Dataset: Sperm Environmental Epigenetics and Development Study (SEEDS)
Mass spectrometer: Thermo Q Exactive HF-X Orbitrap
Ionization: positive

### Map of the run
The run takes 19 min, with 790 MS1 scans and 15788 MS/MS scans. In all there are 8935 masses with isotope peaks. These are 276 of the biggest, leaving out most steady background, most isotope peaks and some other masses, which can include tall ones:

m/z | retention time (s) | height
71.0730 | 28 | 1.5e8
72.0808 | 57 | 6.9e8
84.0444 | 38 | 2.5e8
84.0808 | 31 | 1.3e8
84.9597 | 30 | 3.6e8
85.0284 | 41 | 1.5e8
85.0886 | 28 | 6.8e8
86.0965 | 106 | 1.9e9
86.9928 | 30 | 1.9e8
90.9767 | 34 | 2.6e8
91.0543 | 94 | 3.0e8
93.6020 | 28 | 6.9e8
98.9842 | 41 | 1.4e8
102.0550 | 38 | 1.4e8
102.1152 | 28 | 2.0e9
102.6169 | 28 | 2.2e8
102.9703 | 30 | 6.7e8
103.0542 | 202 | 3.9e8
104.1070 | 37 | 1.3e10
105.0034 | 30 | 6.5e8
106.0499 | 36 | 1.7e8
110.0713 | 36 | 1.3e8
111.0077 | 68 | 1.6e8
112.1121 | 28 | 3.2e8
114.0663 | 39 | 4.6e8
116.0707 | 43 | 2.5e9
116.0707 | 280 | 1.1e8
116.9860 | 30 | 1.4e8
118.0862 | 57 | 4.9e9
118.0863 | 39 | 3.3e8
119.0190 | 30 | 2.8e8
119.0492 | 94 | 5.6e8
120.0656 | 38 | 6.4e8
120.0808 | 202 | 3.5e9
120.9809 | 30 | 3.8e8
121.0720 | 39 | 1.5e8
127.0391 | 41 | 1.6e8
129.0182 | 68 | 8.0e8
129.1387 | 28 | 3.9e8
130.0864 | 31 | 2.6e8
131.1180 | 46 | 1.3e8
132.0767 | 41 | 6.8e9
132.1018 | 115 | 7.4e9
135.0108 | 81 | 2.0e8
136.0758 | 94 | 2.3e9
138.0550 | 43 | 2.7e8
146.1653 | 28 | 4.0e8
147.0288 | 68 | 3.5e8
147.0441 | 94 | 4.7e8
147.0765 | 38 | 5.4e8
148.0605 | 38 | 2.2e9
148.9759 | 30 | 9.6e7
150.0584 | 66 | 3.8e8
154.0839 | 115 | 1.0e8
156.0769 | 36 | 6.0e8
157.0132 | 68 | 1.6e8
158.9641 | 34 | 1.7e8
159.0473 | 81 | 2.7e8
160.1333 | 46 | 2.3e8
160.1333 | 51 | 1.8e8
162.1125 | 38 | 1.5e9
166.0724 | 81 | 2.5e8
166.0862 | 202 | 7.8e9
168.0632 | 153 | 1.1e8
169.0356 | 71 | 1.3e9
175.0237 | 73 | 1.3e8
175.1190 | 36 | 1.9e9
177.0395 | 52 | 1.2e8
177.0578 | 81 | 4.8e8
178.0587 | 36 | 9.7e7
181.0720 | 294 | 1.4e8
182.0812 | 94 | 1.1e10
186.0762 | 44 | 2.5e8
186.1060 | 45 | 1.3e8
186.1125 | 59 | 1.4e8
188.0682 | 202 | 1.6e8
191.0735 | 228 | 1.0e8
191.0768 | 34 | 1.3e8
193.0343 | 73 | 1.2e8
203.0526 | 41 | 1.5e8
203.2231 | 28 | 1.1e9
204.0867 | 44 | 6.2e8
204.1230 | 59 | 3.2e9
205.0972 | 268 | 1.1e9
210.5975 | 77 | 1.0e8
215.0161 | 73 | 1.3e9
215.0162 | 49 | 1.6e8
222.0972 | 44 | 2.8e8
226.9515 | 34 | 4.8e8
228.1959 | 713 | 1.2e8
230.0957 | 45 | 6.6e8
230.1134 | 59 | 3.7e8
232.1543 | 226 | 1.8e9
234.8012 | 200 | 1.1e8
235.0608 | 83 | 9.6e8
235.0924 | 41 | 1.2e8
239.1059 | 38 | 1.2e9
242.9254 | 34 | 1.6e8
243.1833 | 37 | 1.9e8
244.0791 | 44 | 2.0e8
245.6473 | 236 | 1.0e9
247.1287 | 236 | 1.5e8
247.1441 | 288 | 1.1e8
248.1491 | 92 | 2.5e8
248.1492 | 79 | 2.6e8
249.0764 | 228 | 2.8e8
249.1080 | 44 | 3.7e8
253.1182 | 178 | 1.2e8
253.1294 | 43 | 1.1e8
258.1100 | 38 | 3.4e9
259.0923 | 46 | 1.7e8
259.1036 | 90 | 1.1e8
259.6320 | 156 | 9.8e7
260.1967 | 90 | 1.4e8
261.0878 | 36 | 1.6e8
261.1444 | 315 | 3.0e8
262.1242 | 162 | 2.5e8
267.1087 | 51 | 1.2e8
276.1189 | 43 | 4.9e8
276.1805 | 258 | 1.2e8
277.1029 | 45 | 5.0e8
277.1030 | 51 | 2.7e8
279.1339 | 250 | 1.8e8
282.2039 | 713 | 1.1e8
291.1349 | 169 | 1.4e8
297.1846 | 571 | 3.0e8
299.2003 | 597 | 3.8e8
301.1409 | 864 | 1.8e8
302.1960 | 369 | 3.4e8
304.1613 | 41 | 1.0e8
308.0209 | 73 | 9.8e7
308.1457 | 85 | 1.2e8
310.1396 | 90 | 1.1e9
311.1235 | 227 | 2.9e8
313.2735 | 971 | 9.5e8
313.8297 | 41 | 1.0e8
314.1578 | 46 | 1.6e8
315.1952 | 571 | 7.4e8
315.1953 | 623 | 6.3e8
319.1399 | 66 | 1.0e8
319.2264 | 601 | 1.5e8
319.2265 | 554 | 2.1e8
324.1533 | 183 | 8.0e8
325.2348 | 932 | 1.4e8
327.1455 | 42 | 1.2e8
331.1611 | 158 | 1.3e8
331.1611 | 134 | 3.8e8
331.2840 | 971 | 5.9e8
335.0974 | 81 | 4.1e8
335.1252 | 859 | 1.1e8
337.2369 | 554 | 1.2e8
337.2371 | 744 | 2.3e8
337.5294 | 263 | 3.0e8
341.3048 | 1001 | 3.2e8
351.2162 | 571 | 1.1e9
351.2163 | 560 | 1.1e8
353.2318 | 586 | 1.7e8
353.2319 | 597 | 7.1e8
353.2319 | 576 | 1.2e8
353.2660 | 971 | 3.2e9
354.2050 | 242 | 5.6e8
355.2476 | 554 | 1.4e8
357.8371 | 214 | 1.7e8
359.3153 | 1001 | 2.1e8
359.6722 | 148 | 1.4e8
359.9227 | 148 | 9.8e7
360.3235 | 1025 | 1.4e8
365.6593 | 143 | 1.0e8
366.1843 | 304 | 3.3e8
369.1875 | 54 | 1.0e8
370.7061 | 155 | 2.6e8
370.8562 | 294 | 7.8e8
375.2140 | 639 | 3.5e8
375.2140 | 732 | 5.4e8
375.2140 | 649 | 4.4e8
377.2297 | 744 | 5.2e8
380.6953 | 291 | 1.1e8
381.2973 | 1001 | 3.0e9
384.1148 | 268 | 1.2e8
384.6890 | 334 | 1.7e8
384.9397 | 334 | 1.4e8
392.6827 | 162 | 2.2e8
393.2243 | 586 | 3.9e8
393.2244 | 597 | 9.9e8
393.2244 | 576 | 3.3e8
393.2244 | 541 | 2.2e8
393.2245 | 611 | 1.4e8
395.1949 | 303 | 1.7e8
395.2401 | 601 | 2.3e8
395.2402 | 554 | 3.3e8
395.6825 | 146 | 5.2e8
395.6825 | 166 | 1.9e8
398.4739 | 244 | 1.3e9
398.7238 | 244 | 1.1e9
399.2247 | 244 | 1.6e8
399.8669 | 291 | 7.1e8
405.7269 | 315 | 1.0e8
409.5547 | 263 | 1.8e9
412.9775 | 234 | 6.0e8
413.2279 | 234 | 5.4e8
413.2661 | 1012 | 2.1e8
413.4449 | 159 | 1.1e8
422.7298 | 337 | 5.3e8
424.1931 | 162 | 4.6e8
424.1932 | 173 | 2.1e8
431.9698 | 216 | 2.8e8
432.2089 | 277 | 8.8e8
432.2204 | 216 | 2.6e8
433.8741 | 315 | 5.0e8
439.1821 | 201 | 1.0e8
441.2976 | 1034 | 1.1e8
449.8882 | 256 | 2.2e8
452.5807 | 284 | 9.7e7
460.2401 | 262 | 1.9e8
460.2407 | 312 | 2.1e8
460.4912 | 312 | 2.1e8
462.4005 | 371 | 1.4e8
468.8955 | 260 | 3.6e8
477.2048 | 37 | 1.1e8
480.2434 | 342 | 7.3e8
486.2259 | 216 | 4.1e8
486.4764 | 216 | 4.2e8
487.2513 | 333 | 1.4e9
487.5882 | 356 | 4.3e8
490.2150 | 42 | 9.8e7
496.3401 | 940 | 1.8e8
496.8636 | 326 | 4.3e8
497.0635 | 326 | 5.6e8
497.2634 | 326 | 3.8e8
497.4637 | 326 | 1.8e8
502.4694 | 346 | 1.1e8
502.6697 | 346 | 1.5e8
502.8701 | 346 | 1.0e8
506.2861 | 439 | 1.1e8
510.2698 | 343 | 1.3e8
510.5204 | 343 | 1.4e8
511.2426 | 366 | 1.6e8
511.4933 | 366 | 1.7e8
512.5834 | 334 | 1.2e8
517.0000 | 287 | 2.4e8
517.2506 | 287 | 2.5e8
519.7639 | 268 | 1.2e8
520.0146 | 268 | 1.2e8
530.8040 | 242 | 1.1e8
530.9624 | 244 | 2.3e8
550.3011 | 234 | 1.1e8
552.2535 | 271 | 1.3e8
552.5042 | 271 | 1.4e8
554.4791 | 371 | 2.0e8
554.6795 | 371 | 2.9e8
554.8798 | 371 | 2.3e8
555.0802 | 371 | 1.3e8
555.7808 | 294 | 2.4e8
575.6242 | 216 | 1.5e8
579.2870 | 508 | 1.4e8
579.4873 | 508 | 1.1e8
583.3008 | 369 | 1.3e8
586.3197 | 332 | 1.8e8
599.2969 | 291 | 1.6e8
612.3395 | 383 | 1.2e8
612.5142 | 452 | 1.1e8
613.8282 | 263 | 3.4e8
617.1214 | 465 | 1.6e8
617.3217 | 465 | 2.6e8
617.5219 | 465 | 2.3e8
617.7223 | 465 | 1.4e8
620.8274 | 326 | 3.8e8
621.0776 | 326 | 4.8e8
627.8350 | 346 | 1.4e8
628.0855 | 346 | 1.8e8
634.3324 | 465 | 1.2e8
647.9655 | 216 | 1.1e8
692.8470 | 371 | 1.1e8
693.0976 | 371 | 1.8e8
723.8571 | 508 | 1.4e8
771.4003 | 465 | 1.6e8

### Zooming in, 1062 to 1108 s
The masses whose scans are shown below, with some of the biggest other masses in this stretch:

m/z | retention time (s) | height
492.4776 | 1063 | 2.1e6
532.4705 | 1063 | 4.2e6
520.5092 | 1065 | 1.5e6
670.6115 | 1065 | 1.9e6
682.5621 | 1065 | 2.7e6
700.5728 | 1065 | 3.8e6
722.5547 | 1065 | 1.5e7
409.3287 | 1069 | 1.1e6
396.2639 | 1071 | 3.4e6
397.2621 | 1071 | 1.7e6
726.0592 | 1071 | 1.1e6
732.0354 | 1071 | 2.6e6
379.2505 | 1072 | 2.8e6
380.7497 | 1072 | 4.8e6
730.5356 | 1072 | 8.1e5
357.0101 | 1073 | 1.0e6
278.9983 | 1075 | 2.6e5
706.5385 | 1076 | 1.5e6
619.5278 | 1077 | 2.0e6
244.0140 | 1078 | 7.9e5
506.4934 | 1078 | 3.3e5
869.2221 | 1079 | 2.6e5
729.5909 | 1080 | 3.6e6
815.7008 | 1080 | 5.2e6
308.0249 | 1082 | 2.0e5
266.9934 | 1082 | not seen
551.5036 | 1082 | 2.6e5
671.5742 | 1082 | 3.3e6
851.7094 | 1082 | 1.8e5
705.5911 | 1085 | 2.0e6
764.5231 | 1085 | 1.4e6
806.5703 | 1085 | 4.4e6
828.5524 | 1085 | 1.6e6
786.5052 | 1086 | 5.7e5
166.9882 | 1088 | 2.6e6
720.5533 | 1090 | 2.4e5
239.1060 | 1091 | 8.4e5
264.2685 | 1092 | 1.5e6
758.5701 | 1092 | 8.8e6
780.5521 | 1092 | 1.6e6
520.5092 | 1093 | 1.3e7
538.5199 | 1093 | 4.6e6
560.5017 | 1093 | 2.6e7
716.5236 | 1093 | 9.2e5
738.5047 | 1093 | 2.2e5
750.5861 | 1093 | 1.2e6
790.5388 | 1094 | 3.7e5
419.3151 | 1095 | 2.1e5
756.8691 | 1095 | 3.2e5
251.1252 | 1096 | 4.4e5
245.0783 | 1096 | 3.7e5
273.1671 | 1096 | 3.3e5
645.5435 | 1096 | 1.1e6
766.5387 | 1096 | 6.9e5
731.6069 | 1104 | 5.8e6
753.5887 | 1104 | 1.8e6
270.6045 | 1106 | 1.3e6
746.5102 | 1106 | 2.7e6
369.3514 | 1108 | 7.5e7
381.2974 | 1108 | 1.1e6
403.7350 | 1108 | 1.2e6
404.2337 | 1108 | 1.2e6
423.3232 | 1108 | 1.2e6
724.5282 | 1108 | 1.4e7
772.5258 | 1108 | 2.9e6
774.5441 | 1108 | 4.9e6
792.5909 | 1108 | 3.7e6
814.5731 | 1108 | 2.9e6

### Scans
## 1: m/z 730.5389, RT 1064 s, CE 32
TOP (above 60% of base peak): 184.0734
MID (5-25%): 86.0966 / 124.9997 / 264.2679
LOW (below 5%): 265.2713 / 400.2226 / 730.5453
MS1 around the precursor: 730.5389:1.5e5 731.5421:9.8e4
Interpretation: Fragments are those of a phosphatidylcholine. Mass fits PC 32:2, C40H76NO8P, as [M+H]+. Sum composition; the individual chains are not resolved.

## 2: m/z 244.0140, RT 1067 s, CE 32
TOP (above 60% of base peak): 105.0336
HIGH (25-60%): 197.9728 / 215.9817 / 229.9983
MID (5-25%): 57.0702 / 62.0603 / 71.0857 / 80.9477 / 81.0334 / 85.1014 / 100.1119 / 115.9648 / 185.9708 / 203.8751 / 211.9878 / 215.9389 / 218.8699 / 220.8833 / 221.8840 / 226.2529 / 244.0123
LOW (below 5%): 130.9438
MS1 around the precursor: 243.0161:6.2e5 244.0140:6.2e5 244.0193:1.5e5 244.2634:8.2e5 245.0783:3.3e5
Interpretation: Precursor loses C2H4 to 215.9817, C2H6O to 197.9728. By mass alone: 62.0603 C2H8NO+. The spectrum may be mixed.

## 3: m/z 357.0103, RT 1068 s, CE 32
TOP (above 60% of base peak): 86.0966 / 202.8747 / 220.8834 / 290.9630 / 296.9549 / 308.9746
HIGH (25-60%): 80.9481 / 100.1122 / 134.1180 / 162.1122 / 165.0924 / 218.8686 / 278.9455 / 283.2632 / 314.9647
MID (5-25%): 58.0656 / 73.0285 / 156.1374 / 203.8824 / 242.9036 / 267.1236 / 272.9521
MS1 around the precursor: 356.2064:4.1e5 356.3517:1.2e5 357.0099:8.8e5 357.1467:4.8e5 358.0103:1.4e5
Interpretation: Reads as inorganic or metal-containing ion.

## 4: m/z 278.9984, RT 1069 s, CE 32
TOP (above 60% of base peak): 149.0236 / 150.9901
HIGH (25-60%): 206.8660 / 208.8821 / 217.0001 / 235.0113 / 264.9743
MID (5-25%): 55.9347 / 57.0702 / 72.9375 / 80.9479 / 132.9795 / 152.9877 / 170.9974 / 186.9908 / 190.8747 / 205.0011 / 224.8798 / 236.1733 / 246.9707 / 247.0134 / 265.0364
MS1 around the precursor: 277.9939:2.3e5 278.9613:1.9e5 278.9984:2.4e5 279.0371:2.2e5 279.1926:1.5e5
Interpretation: Reads as inorganic or metal-containing ion. The spectrum may be mixed.

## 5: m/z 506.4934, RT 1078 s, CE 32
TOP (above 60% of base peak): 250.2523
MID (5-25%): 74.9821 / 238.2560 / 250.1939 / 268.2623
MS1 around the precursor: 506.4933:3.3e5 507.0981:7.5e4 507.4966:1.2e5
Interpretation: Likely formula C33H65NO3 ([M+H-H2O]+, ion C33H64NO2+). Class: Sphingolipids.

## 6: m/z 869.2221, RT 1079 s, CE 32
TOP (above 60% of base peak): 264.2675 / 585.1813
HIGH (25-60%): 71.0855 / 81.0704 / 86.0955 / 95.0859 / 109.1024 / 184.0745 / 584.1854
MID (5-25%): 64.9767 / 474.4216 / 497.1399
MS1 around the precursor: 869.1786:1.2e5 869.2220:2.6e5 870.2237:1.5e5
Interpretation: By mass alone: 95.0859 C7H11+, 81.0704 C6H9+, 71.0855 C5H11+.

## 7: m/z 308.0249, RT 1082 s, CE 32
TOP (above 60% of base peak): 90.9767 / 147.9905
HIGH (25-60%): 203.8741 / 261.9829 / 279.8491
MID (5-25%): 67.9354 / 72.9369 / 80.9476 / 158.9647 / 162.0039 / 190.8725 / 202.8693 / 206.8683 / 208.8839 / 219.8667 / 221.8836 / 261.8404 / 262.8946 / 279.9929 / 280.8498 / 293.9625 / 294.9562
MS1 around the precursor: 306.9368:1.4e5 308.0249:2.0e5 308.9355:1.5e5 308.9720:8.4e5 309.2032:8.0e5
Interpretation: Reads as inorganic or metal-containing ion.

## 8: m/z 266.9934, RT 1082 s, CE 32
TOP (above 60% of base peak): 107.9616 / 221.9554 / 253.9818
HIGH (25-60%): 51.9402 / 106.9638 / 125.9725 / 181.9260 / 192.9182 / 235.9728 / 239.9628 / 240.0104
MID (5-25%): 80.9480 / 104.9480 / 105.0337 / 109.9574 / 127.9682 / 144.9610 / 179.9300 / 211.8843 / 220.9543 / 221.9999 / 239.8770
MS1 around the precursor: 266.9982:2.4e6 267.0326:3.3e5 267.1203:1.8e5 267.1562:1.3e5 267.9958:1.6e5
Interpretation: Reads as inorganic or metal-containing ion.

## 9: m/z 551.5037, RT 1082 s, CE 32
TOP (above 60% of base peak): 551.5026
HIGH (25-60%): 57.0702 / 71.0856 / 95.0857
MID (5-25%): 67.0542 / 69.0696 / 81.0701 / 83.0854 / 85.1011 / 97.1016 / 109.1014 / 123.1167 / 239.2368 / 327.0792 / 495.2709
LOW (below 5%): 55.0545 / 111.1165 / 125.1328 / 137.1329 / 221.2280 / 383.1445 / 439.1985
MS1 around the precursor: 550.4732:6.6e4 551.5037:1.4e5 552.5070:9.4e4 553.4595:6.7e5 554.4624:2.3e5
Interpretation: The ion is C35H67O4+. Class: Glycerolipids.

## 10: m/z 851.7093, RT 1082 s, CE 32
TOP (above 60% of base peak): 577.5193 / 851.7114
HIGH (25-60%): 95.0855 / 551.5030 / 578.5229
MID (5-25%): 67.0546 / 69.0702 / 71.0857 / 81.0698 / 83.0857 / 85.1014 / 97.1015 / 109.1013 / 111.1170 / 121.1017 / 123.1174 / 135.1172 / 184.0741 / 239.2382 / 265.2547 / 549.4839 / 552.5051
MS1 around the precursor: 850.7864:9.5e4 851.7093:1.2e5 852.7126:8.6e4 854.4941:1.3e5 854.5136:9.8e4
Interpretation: Likely formula C53H96O6 ([M+Na]+, ion C53H96NaO6+). Class: Glycerolipids.

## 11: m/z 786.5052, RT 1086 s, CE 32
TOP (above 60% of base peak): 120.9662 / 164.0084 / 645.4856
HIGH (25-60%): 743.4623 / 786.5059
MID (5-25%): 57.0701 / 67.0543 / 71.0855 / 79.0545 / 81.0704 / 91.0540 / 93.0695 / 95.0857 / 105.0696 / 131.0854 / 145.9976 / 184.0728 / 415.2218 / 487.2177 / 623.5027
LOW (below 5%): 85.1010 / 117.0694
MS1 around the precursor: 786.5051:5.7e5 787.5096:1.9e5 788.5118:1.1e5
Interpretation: Fragments: 743.4623 C41H69NaO8P+, 164.0084 C2H8NNaO4P+, 95.0857 C7H11+, 91.0540 C7H7+, 81.0704 C6H9+, 79.0545 C6H7+. The ion is C43H74NNaO8P+. Class: Glycerophospholipids.

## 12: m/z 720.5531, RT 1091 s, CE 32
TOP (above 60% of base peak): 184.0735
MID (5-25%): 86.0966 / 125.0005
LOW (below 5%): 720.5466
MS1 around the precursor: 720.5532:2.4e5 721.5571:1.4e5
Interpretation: Fragment formulas: 184.0735 C5H15NO4P+, 125.0005 C2H6O4P+, 86.0966 C5H12N+. [M+H]+ of PC 31:0, C39H78NO8P (rule-based lipid annotation). Sum composition; the individual chains are not resolved.

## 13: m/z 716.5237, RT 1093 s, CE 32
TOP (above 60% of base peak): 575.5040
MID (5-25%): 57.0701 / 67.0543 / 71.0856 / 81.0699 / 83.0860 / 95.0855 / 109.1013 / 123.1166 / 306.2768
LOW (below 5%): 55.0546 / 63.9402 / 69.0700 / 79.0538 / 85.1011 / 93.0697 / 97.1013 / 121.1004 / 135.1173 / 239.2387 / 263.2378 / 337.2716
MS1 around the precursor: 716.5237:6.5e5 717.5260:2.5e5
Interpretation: Assigned product ions: 575.5040 C37H67O4+, 95.0855 C7H11+, 81.0699 C6H9+. Fragments are those of a phosphatidylethanolamine. Mass fits PE 34:2, C39H74NO8P, as [M+H]+.

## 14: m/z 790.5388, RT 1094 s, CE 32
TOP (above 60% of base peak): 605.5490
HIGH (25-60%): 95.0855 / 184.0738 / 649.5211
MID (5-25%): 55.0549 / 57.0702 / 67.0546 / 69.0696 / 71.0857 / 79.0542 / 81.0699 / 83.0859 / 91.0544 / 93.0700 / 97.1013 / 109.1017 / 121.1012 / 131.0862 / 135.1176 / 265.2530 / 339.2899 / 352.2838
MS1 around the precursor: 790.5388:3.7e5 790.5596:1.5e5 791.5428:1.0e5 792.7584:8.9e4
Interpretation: Precursor loses C2H8NO4P to 649.5211. Tentative composition C45H77NO8P+. Class: Glycerophospholipids. This scan alone may not settle the call.

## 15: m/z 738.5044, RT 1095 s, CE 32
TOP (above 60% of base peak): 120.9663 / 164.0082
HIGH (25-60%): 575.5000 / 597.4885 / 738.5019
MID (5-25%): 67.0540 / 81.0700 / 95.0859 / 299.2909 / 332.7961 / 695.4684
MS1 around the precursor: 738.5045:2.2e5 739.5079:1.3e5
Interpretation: Elutes with scan 13, and the two masses fit one molecule, C39H74NO8P, as [M+H]+ there and [M+Na]+ here. So this ion is probably C39H74NNaO8P+.

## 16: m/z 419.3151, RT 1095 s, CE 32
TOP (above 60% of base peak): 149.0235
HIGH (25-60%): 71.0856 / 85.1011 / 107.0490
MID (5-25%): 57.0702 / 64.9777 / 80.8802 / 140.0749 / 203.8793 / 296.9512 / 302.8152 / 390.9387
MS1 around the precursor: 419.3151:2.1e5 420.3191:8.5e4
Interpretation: By mass alone: 107.0490 C7H7O+, 85.1011 C6H13+, 71.0856 C5H11+, 57.0702 C4H9+. Ranked ion formulas (unconfirmed): C26H43O4+ 0.76. If right, neutral C26H42O4, [M+H]+.

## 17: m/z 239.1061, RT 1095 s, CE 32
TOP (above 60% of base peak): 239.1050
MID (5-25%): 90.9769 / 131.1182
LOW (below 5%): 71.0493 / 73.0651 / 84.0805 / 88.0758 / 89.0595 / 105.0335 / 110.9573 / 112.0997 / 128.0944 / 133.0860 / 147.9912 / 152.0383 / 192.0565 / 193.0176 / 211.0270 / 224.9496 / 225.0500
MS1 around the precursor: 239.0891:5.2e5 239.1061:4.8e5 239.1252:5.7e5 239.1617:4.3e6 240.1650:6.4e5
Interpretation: Tentatively 4-(2-Hydroxyethyl)-1-piperazineethanesulfonic acid, O=S(=O)(O)CCN1CCN(CCO)CC1 (C8H18N2O4S, [M+H]+). This spectrum alone may not be enough to confirm it. The spectrum may be mixed.
Candidates for C8H18N2O4S [M+H]+, with the chance of each: 4-(2-Hydroxyethyl)-1-piperazineethanesulfonic acid, O=S(=O)(O)CCN1CCN(CCO)CC1: 0.58; something else: 0.42

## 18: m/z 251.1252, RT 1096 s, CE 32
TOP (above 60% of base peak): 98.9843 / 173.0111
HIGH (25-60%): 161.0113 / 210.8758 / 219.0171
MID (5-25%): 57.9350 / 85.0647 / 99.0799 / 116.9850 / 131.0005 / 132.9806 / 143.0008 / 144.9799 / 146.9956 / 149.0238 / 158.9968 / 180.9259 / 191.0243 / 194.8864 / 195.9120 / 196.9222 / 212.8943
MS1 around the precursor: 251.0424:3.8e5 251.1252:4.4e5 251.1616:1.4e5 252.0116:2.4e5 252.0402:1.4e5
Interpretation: By mass alone: 85.0647 C5H9O+. The spectrum may be mixed.

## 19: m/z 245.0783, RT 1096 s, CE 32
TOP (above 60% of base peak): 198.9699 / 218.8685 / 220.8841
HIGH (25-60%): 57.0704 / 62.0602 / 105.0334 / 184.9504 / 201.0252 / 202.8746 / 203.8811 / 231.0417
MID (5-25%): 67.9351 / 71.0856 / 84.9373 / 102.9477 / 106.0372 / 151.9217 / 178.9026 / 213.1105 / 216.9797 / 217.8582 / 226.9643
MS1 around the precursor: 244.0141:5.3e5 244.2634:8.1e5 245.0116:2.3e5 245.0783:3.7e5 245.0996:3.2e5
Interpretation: By mass alone: 71.0856 C5H11+, 62.0602 C2H8NO+, 57.0704 C4H9+. The spectrum may be mixed.

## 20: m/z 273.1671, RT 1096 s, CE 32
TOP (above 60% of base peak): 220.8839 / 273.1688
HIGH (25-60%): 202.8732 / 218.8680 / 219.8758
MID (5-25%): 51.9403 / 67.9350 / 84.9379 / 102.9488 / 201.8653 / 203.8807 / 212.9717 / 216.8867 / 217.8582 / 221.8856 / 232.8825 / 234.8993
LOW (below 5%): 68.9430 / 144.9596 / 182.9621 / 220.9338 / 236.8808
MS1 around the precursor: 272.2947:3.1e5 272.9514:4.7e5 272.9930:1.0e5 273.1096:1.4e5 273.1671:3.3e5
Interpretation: Reads as inorganic or metal-containing ion. The spectrum may be mixed.

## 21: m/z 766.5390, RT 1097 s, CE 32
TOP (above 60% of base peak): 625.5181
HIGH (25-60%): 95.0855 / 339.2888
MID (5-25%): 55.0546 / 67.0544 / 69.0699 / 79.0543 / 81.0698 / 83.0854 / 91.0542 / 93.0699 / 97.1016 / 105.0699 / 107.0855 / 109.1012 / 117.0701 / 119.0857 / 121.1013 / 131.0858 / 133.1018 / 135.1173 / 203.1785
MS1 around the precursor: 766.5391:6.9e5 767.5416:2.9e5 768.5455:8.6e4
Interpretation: The ion is C43H77NO8P+.

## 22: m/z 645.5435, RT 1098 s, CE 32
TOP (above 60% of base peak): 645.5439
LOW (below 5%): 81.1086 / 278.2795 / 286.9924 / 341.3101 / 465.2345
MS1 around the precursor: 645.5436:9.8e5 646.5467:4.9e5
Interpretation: The ion is C39H74NaO5+. This scan alone may not settle the call.

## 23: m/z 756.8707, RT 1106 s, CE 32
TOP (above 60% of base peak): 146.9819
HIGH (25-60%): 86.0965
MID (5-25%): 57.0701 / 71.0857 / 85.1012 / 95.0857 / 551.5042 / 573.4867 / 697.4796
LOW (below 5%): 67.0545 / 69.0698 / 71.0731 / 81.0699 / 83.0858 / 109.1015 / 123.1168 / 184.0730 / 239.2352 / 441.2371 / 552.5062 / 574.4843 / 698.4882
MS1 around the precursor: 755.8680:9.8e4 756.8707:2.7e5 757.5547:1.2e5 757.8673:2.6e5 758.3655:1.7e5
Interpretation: By mass alone: 95.0857 C7H11+, 86.0965 C5H12N+, 85.1012 C6H13+, 71.0857 C5H11+, 57.0701 C4H9+.

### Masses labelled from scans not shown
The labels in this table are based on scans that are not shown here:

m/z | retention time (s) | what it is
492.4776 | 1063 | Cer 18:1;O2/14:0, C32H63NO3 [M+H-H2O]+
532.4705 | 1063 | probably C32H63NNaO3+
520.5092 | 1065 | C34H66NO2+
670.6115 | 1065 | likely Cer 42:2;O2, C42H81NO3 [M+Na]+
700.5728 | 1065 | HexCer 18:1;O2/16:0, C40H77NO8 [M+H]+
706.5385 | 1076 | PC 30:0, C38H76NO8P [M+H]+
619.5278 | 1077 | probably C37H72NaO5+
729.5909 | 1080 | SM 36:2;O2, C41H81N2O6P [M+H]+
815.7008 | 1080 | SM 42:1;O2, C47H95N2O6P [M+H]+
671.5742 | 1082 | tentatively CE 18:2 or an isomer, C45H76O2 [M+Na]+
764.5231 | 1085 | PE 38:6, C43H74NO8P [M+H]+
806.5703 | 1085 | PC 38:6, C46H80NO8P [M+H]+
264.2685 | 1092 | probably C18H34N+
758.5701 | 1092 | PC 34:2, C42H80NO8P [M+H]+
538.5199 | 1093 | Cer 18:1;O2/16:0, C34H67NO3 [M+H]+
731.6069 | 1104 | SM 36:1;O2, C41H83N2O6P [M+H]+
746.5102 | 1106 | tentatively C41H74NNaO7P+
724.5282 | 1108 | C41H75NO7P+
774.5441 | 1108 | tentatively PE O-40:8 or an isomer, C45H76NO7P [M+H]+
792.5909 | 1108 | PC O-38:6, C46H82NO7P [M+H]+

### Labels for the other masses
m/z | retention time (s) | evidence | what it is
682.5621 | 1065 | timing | probably [M+H-H2O]+ of the molecule that gives 700.5728 (HexCer 18:1;O2/16:0)
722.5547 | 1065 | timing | probably [M+Na]+ of the molecule that gives 700.5728 (HexCer 18:1;O2/16:0)
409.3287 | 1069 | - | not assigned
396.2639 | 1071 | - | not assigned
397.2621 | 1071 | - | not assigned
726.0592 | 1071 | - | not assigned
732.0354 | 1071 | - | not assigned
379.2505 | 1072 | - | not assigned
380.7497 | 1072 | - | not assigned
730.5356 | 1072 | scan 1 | PC 32:2, C40H76NO8P [M+H]+
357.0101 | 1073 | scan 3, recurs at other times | probably an inorganic or metal-containing ion (perhaps background, or a peak's tail)
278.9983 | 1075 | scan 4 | probably an inorganic or metal-containing ion
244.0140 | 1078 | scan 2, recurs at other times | not assigned (perhaps background, or a peak's tail)
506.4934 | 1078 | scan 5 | probably C33H65NO3 [M+H-H2O]+
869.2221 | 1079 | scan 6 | not assigned
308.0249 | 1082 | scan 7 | probably an inorganic or metal-containing ion
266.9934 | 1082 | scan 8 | probably an inorganic or metal-containing ion (not in the survey scan, so doubtful)
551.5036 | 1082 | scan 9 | C35H67O4+
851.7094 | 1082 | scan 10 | probably C53H96O6 [M+Na]+
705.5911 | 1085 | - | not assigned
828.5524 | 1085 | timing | probably [M+Na]+ of the molecule that gives 806.5703 (PC 38:6)
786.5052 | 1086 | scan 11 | C43H74NNaO8P+
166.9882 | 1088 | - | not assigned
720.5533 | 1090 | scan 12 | PC 31:0, C39H78NO8P [M+H]+
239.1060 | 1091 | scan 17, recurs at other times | tentatively 4-(2-Hydroxyethyl)-1-piperazineethanesulfonic acid, C8H18N2O4S [M+H]+ (the spectrum may be mixed), usually a lab contaminant (perhaps background, or a peak's tail)
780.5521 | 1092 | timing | probably [M+Na]+ of the molecule that gives 758.5701 (PC 34:2)
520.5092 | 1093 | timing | probably [M+H-H2O]+ of the molecule that gives 538.5199 (Cer 18:1;O2/16:0)
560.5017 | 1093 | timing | probably [M+Na]+ of the molecule that gives 538.5199 (Cer 18:1;O2/16:0)
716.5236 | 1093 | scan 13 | PE 34:2, C39H74NO8P [M+H]+
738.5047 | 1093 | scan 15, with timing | probably [M+Na]+ of the molecule that gives 716.5236 (PE 34:2)
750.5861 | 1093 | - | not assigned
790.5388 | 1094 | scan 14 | tentatively C45H77NO8P+
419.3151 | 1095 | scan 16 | not assigned
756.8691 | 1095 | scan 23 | not assigned
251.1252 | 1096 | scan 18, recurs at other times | not assigned (perhaps background, or a peak's tail)
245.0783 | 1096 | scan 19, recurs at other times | not assigned (perhaps background, or a peak's tail)
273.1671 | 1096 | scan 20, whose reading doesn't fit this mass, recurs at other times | not assigned (perhaps background, or a peak's tail)
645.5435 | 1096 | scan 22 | probably C39H74NaO5+
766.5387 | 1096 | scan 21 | C43H77NO8P+
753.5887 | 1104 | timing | probably [M+Na]+ of the molecule that gives 731.6069 (SM 36:1;O2)
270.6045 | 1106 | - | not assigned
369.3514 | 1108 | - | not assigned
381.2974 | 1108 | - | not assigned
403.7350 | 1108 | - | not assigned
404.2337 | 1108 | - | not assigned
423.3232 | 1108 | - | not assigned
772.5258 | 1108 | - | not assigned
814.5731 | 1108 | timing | probably [M+Na]+ of the molecule that gives 792.5909 (PC O-38:6)

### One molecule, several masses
- At 1065 s, 3 masses probably come from one molecule, HexCer 18:1;O2/16:0 (C40H77NO8): 700.5728 [M+H]+, 722.5547 [M+Na]+ and 682.5621 [M+H-H2O]+.
- At 1085 s, 2 masses probably come from one molecule, PC 38:6 (C46H80NO8P): 806.5703 [M+H]+ and 828.5524 [M+Na]+.
- At 1092 s, 2 masses probably come from one molecule, PC 34:2 (C42H80NO8P): 758.5701 [M+H]+ and 780.5521 [M+Na]+.
- At 1093 s, 2 masses probably come from one molecule, PE 34:2 (C39H74NO8P): 716.5236 [M+H]+ and 738.5047 [M+Na]+.
- At 1093 s, 3 masses probably come from one molecule, Cer 18:1;O2/16:0 (C34H67NO3): 538.5199 [M+H]+, 560.5017 [M+Na]+ and 520.5092 [M+H-H2O]+.
- At 1104 s, 2 masses probably come from one molecule, SM 36:1;O2 (C41H83N2O6P): 731.6069 [M+H]+ and 753.5887 [M+Na]+.
- At 1108 s, 2 masses probably come from one molecule, PC O-38:6 (C46H82NO7P): 792.5909 [M+H]+ and 814.5731 [M+Na]+.